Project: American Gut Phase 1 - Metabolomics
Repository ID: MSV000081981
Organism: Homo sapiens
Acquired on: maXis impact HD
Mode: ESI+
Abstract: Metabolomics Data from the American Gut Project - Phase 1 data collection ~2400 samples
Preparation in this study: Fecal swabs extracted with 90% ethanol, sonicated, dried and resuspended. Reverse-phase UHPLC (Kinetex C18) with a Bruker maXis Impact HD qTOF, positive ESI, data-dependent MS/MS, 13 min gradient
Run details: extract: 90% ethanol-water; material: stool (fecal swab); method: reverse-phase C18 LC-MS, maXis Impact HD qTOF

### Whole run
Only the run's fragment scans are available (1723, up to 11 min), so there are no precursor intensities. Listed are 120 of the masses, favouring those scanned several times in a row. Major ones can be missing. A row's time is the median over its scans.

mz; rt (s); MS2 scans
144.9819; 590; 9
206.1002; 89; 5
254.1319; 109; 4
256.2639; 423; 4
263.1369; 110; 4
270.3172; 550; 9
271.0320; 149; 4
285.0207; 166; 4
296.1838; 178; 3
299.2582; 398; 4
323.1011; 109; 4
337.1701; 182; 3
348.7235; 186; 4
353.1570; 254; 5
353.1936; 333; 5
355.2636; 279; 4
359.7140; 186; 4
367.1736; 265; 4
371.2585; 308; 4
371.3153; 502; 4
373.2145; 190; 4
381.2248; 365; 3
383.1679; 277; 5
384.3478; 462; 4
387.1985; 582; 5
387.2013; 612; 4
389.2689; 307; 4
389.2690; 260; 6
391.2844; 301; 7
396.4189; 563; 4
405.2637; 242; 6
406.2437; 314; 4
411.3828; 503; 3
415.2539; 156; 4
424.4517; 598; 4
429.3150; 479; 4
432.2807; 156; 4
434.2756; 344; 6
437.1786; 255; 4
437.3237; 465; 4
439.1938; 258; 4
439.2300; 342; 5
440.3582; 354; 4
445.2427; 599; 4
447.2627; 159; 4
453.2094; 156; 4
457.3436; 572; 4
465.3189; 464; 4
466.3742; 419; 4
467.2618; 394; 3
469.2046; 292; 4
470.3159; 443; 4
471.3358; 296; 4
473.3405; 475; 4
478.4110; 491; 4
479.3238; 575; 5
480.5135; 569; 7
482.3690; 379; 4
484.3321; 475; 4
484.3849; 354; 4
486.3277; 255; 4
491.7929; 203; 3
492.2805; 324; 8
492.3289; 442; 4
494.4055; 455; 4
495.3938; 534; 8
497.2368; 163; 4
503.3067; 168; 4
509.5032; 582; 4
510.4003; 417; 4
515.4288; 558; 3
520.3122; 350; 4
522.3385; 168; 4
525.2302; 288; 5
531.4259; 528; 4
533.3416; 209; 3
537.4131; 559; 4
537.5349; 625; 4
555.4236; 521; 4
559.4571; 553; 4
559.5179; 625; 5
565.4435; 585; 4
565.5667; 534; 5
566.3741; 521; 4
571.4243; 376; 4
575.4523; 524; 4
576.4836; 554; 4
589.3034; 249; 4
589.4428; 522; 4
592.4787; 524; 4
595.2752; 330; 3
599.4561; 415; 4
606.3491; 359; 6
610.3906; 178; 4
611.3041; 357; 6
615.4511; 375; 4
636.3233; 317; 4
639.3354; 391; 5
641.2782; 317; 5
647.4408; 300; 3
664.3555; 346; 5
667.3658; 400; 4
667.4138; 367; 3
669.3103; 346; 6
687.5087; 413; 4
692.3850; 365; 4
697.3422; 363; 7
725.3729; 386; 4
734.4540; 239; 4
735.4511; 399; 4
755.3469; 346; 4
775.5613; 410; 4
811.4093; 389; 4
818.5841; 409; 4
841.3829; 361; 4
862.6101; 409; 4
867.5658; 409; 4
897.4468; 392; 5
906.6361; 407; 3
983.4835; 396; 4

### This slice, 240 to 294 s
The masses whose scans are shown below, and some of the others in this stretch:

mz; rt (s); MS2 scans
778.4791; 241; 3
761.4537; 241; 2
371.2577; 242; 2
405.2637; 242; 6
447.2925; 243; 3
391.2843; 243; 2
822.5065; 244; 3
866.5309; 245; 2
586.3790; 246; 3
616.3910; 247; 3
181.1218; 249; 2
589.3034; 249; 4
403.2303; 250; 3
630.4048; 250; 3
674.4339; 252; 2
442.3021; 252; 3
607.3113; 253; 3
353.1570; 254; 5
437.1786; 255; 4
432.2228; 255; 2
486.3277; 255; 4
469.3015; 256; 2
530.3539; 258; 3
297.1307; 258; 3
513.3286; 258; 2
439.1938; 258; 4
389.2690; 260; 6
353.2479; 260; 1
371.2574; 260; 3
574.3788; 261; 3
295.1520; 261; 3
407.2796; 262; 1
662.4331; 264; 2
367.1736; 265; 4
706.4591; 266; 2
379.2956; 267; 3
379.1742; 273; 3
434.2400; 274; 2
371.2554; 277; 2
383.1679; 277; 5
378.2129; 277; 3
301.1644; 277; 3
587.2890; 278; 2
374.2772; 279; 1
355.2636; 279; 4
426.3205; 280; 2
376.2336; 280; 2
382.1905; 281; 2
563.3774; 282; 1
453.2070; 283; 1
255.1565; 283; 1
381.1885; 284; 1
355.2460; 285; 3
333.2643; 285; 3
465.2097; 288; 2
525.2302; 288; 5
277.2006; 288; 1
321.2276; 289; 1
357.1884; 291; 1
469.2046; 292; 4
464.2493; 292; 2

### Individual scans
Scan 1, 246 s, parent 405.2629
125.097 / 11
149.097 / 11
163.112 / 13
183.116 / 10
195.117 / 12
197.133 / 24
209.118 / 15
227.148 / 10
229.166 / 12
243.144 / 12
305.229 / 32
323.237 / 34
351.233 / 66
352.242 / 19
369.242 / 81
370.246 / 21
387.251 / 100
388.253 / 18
Likely formula C24H36O5 ([M+H]+, ion C24H37O5+). Confidence 0.76. Likely class: Steroids and steroid derivatives.
Annotated peaks:
125.097 C8H13O+
163.112 C11H15O+
183.116 C14H15+
195.117 C15H15+
197.133 C15H17+
209.118 C12H17O3+
323.237 C23H31O+
351.233 C24H31O2+
369.242 C24H33O3+
387.251 C24H35O4+

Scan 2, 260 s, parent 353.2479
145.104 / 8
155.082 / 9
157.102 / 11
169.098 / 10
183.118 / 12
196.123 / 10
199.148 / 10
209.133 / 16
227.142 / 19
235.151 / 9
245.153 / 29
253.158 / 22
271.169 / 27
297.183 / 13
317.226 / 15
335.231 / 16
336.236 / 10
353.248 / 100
Ion formula C24H33O2+; adduct and structure open. Confidence 1.00. Likely class: Steroids and steroid derivatives. Possibly formed in the source.
Annotated peaks:
157.102 C12H13+
199.148 C15H19+
209.133 C16H17+
227.142 C16H19O+
245.153 C16H21O2+
253.158 C18H21O+
271.169 C18H23O2+
297.183 C20H25O2+
317.226 C24H29+
353.248 C24H33O2+ precursor

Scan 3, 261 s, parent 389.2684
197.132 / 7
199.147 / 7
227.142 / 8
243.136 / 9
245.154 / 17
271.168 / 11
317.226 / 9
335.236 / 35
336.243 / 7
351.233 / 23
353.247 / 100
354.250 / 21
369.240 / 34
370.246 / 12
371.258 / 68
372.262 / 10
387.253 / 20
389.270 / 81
Ion formula C24H37O4+; adduct and structure open. Confidence 1.00. Likely class: Steroids and steroid derivatives.
Annotated peaks:
197.132 C15H17+
199.147 C15H19+
227.142 C16H19O+
243.136 C16H19O2+
245.154 C16H21O2+
271.168 C18H23O2+
317.226 C24H29+
335.236 C24H31O+
353.247 C24H33O2+
371.258 C24H35O3+
389.270 C24H37O4+ precursor

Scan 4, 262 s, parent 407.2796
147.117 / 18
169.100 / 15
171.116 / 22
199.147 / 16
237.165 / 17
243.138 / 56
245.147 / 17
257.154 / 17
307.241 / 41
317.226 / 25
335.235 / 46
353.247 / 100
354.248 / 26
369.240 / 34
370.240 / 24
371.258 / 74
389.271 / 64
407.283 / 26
[M+H]+ of C24H38O5; best candidate, uncertain: 3-alpha-7-beta-12-keto, CC(CCC(=O)O)C1CCC2C3C(O)CC4CC(O)CCC4(C)C3CC(=O)C12C. Confidence 0.54. Likely class: Steroids and steroid derivatives.
Annotated peaks:
147.117 C11H15+
169.100 C13H13+
171.116 C13H15+
199.147 C15H19+
307.241 C23H31+
317.226 C24H29+
335.235 C24H31O+
353.247 C24H33O2+
371.258 C24H35O3+
407.283 C24H39O5+ precursor
Ranked candidates for C24H38O5 [M+H]+:
54% 3-alpha-7-beta-12-keto, CC(CCC(=O)O)C1CCC2C3C(O)CC4CC(O)CCC4(C)C3CC(=O)C12C
5% 3alpha,12beta-Dihydroxy-11-oxo-5beta-cholan-24-oic Acid, CC(CCC(=O)O)C1CCC2C3CCC4CC(O)CCC4(C)C3C(=O)C(O)C12C
4% CC(CCC(=O)O)C1CC(=O)C2C3CCC4CC(O)CCC4(C)C3CC(O)C12C
37% other

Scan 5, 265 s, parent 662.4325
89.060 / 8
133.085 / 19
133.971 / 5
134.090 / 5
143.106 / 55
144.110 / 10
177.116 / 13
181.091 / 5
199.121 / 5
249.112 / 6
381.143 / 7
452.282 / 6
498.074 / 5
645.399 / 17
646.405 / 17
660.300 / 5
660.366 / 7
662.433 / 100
Ion formula C30H64NO14+; adduct and structure open. Confidence 0.91.
Annotated peaks:
89.060 C4H9O2+
133.971 C2NO6+
143.106 C8H15O2+
249.112 C14H17O4+
662.433 C30H64NO14+ precursor

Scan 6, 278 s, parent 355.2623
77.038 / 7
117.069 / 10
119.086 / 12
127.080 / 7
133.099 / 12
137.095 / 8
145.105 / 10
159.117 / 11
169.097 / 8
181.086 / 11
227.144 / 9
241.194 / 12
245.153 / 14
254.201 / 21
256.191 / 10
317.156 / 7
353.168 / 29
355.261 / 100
Ion formula C24H35O2+; adduct and structure open. A better scan would help confirm this.

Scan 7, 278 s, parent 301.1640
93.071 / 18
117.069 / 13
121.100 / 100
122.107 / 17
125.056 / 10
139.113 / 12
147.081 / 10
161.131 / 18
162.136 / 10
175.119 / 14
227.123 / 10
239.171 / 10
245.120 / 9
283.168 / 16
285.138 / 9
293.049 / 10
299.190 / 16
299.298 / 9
Ion formula C15H25O6+; adduct and structure open. A better scan would help confirm this. Much of the strong signal is not assigned to this ion.

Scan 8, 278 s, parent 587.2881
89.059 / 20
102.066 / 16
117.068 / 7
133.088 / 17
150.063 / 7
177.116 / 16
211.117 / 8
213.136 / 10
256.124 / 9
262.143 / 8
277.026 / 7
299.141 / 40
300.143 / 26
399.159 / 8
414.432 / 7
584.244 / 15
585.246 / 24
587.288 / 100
Tentative composition C33H39N4O6+. A better scan would help confirm this. Confidence 0.80.
Annotated peaks:
102.066 C3H8N3O+
256.124 C20H16+•
262.143 C15H20NO3+
300.143 C14H22NO6+
399.159 C26H23O4+
587.288 C33H39N4O6+ precursor
Ranked candidates for C33H38N4O6 [M+H]+:
15% CC=C1C(=Cc2[nH]c(C=c3[nH]c(=CC4=NC(=O)C(CC)=C4C)c(C)c3CCC(=O)O)c(CCC(=O)O)c2C)N=C(O)C1C
3% C=Cc1c(CC2=NC(=O)C(CCC(=O)O)=C2C)[nH]c(Cc2[nH]c(CC3=NC(=O)C(CCC(=O)O)=C3C)c(C)c2CC)c1C
82% other

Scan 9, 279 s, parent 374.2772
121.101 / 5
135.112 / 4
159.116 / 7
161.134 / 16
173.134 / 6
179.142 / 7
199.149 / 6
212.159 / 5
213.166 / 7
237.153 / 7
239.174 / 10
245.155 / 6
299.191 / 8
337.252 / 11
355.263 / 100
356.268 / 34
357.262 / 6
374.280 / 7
Tentative composition C24H37O3+. What was isolated is the M+1 isotope of that ion. Confidence 0.89.

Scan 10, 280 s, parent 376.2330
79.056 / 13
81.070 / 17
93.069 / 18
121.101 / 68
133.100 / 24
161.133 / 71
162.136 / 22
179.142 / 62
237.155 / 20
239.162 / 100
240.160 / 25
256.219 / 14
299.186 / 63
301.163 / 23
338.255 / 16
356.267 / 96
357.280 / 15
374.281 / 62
Ion formula C18H34NO7+; adduct and structure open. A better scan would help confirm this. Confidence 0.95.
Annotated peaks:
81.070 C6H9+
121.101 C9H13+
161.133 C12H17+
179.142 C12H19O+
239.162 C14H23O3+
240.160 C13H22NO3+
299.186 C16H27O5+
301.163 C15H25O6+

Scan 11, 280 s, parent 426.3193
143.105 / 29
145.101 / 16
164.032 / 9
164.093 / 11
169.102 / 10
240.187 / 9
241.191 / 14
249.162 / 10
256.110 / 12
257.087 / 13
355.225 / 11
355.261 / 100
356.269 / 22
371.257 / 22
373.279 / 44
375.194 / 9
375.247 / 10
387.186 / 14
Ion formula C24H44NO5+; adduct and structure open. A better scan would help confirm this.

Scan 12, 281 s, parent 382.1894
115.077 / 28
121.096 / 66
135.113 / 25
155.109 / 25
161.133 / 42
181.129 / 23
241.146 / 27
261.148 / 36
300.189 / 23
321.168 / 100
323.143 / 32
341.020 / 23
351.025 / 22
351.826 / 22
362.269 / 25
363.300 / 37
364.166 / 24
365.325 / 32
Fragments with one fitting formula: 121.096 C4H13N2O2+. No formula scored well. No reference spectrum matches.

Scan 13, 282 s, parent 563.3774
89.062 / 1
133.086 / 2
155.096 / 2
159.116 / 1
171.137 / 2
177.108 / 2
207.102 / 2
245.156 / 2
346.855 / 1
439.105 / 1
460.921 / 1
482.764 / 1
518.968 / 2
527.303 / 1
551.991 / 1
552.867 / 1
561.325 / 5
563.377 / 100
Ion formula C27H56NaO10+; adduct and structure open. This ion alone may not settle the call.

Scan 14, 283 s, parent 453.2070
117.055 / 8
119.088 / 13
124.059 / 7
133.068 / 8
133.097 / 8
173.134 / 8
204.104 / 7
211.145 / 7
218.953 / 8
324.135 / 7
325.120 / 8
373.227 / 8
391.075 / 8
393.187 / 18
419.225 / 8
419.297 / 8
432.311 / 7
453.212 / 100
Tentative composition C21H34NaO9+. A better scan would help confirm this.

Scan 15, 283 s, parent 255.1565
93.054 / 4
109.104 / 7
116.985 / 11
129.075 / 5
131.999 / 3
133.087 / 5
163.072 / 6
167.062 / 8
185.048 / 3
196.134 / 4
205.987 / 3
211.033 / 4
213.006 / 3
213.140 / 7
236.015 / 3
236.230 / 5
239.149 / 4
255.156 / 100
Tentative composition C12H24NaO4+. A better scan would help confirm this.

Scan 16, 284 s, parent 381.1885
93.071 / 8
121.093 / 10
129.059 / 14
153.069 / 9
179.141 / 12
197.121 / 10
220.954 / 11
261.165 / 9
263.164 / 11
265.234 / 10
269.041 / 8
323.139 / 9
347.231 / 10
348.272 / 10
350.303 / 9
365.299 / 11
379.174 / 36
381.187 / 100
Tentative composition C18H30NaO7+. A better scan would help confirm this.

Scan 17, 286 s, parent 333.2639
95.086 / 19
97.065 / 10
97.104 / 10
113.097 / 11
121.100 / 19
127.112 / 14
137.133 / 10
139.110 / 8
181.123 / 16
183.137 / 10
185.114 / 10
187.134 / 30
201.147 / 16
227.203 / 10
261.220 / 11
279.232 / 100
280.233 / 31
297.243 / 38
Likely formula C18H36O5 ([M+H]+, ion C18H37O5+). Confidence 0.92. Likely class: Fatty Acyls.
Annotated peaks:
95.086 C7H11+
97.065 C6H9O+
113.097 C7H13O+
121.100 C9H13+
127.112 C8H15O+
137.133 C10H17+
181.123 C11H17O2+
183.137 C11H19O2+
261.220 C18H29O+
279.232 C18H31O2+
297.243 C18H33O3+
Ranked candidates for C18H36O5 [M+H]+:
9% 10,11,12-trihydroxyoctadecanoic acid, CCCCCCC(O)C(O)C(O)CCCCCCCCC(=O)O
4% 9,11,12-trihydroxyoctadecanoic acid, CCCCCCC(O)C(O)CC(O)CCCCCCCC(=O)O
4% 9,10,12-trihydroxyoctadecanoic acid, CCCCCCC(O)CC(O)C(O)CCCCCCCC(=O)O
3% Isophloionolic acid, O=C(O)CCCCCCCC(O)C(O)CCCCCCCCO
80% other

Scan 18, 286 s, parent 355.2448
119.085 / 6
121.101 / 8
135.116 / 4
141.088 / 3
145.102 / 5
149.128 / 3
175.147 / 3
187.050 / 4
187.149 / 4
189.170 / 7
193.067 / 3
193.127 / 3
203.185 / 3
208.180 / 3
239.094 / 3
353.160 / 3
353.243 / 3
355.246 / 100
Comes out with scan 17, and the two masses fit one molecule, C18H36O5, as [M+H]+ there and [M+Na]+ here. The ion is then C18H36NaO5+.

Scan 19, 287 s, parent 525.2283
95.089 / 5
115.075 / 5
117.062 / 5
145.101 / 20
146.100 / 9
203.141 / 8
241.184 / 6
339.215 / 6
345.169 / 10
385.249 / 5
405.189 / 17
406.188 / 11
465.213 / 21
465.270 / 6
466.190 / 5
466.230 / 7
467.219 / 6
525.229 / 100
Tentative composition C24H38NaO11+. A better scan would help confirm this.

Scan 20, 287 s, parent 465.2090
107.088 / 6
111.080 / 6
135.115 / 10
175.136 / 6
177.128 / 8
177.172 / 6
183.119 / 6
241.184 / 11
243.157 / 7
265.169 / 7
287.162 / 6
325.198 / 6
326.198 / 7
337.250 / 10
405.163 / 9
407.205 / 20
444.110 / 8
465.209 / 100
Tentative composition C22H34NaO9+. A better scan would help confirm this.

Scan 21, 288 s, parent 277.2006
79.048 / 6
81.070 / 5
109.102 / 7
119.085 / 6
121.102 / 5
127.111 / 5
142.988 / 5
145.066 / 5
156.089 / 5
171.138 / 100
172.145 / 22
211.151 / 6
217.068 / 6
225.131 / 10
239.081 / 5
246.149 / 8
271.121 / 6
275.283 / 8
Tentative composition C14H29O5+. Confidence 0.58.
Annotated peaks:
81.070 C6H9+
109.102 C8H13+
119.085 C9H11+
127.111 C8H15O+
171.138 C10H19O2+
Ranked candidates for C14H28O5 [M+H]+:
29% 2-[2-(2-hydroxyethoxy)ethoxy]ethyl octanoate, CCCCCCCC(=O)OCCOCCOCCO
8% 2-[2-(2-hydroxyethoxy)ethoxy]ethyl 6-methylheptanoate, CC(C)CCCCC(=O)OCCOCCOCCO
6% 2-[2-(2-hydroxyethoxy)ethoxy]ethyl 2-ethylhexanoate, CCCCC(CC)C(=O)OCCOCCOCCO
57% other

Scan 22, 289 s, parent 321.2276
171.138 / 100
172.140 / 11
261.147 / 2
Likely 2-[2-[2-(2-hydroxyethoxy)ethoxy]ethoxy]ethyl octanoate, CCCCCCCC(=O)OCCOCCOCCOCCO (C16H32O6, [M+H]+). Confidence 0.74. Likely class: Fatty Acyls. A better scan would help confirm this.
Annotated peaks:
171.138 C10H19O2+ from *CCOC(=O)CCCCCCC
Ranked candidates for C16H32O6 [M+H]+:
74% 2-[2-[2-(2-hydroxyethoxy)ethoxy]ethoxy]ethyl octanoate, CCCCCCCC(=O)OCCOCCOCCOCCO
26% other

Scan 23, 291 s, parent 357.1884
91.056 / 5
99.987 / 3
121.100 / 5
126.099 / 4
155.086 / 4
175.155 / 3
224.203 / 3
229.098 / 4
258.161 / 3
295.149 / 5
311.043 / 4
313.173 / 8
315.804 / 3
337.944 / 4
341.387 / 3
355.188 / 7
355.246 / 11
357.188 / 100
Fragments with one fitting formula: 155.086 C12H11+, 121.100 C9H13+. No formula scored well. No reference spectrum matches.

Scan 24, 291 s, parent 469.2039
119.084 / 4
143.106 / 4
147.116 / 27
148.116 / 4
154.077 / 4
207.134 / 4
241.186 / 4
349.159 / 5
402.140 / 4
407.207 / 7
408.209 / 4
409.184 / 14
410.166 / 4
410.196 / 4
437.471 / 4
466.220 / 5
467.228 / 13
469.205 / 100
Tentative composition C21H34NaO10+.

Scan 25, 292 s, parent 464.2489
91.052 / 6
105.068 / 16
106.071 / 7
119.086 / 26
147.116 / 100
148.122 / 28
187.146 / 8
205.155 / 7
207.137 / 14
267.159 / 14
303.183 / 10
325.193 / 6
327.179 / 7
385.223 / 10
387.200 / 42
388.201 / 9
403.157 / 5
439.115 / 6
Tentative composition C21H38NO10+. Confidence 0.66.
Annotated peaks:
119.086 C9H11+
147.116 C11H15+
207.137 C13H19O2+
267.159 C15H23O4+
327.179 C17H27O6+
385.223 C20H33O7+
387.200 C19H31O8+

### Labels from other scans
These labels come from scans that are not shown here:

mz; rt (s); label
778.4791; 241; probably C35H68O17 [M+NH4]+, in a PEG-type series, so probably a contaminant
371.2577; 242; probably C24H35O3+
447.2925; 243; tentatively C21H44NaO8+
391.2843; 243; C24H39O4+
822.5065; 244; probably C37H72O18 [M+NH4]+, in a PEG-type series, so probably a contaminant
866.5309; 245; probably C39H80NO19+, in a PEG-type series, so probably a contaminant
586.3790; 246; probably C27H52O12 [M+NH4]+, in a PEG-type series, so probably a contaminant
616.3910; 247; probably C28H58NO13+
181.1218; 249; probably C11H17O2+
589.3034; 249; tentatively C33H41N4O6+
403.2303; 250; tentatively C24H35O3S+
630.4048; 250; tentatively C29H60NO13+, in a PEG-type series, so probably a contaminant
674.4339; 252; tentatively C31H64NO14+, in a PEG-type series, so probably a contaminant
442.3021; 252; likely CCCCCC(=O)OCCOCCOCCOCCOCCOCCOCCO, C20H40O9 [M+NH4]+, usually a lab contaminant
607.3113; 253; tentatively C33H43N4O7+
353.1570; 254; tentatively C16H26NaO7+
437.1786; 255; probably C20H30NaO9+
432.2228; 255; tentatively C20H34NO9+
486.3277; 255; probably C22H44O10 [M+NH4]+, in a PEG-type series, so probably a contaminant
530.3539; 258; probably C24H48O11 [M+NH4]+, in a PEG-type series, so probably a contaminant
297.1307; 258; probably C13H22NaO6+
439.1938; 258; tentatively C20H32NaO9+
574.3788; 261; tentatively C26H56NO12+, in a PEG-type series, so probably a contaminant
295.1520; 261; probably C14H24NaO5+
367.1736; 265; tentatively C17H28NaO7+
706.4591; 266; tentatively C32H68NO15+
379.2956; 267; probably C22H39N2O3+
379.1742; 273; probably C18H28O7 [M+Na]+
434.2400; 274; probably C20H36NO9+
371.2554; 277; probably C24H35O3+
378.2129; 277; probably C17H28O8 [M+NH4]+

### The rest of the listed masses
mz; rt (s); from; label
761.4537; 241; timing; probably [M+H]+ of the molecule that gives 778.4791 (C35H68O17), in a PEG-type series, so probably a contaminant
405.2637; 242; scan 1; probably C24H36O5 [M+H]+
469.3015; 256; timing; probably [M+H]+ of the molecule that gives 486.3277 (C22H44O10), in a PEG-type series, so probably a contaminant
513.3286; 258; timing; probably [M+H]+ of the molecule that gives 530.3539 (C24H48O11), in a PEG-type series, so probably a contaminant
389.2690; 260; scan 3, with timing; probably [M+H-H2O]+ of the molecule that gives 407.2796 (tentatively 3-alpha-7-beta-12-keto)
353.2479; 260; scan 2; C24H33O2+
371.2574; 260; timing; probably [M+H-2H2O]+ of the molecule that gives 407.2796 (tentatively 3-alpha-7-beta-12-keto)
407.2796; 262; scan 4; tentatively 3-alpha-7-beta-12-keto, C24H38O5 [M+H]+
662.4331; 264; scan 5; C30H64NO14+
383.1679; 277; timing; probably [M+Na]+ of the molecule that gives 378.2129 (C17H28O8)
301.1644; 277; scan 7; probably C15H25O6+ (the spectrum may be mixed)
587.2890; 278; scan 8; tentatively C33H39N4O6+
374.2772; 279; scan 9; perhaps an isotope peak of C24H37O3+
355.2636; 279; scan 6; probably C24H35O2+
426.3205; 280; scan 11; probably C24H44NO5+
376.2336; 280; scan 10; probably C18H34NO7+
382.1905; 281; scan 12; unknown
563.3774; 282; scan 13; probably C27H56NaO10+
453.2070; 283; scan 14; tentatively C21H34NaO9+
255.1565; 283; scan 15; tentatively C12H24NaO4+
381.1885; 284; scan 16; tentatively C18H30NaO7+
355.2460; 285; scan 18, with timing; probably [M+Na]+ of the molecule that gives 333.2643 (C18H36O5)
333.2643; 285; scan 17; probably C18H36O5 [M+H]+
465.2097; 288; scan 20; tentatively C22H34NaO9+
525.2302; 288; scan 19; tentatively C24H38NaO11+
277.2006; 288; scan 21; tentatively C14H29O5+
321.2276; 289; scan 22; likely 2-[2-[2-(2-hydroxyethoxy)ethoxy]ethoxy]ethyl octanoate, C16H32O6 [M+H]+, usually a lab contaminant
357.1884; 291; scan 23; unknown
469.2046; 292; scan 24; tentatively C21H34NaO10+
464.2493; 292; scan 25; tentatively C21H38NO10+

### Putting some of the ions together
- At 241 s, 2 masses probably come from one molecule, C35H68O17, in a PEG-type series, so probably a contaminant: 778.4791 [M+NH4]+ and 761.4537 [M+H]+.
- At 255 s, 2 masses probably come from one molecule, C22H44O10, in a PEG-type series, so probably a contaminant: 486.3277 [M+NH4]+ and 469.3015 [M+H]+.
- At 258 s, 2 masses probably come from one molecule, C24H48O11, in a PEG-type series, so probably a contaminant: 530.3539 [M+NH4]+ and 513.3286 [M+H]+.
- At 262 s, 3 masses probably come from one molecule, tentatively 3-alpha-7-beta-12-keto (C24H38O5): 407.2796 [M+H]+, 389.2690 [M+H-H2O]+ and 371.2574 [M+H-2H2O]+.
- At 277 s, 2 masses probably come from one molecule, C17H28O8: 378.2129 [M+NH4]+ and 383.1679 [M+Na]+.
- At 285 s, 2 masses probably come from one molecule, C18H36O5: 333.2643 [M+H]+ and 355.2460 [M+Na]+.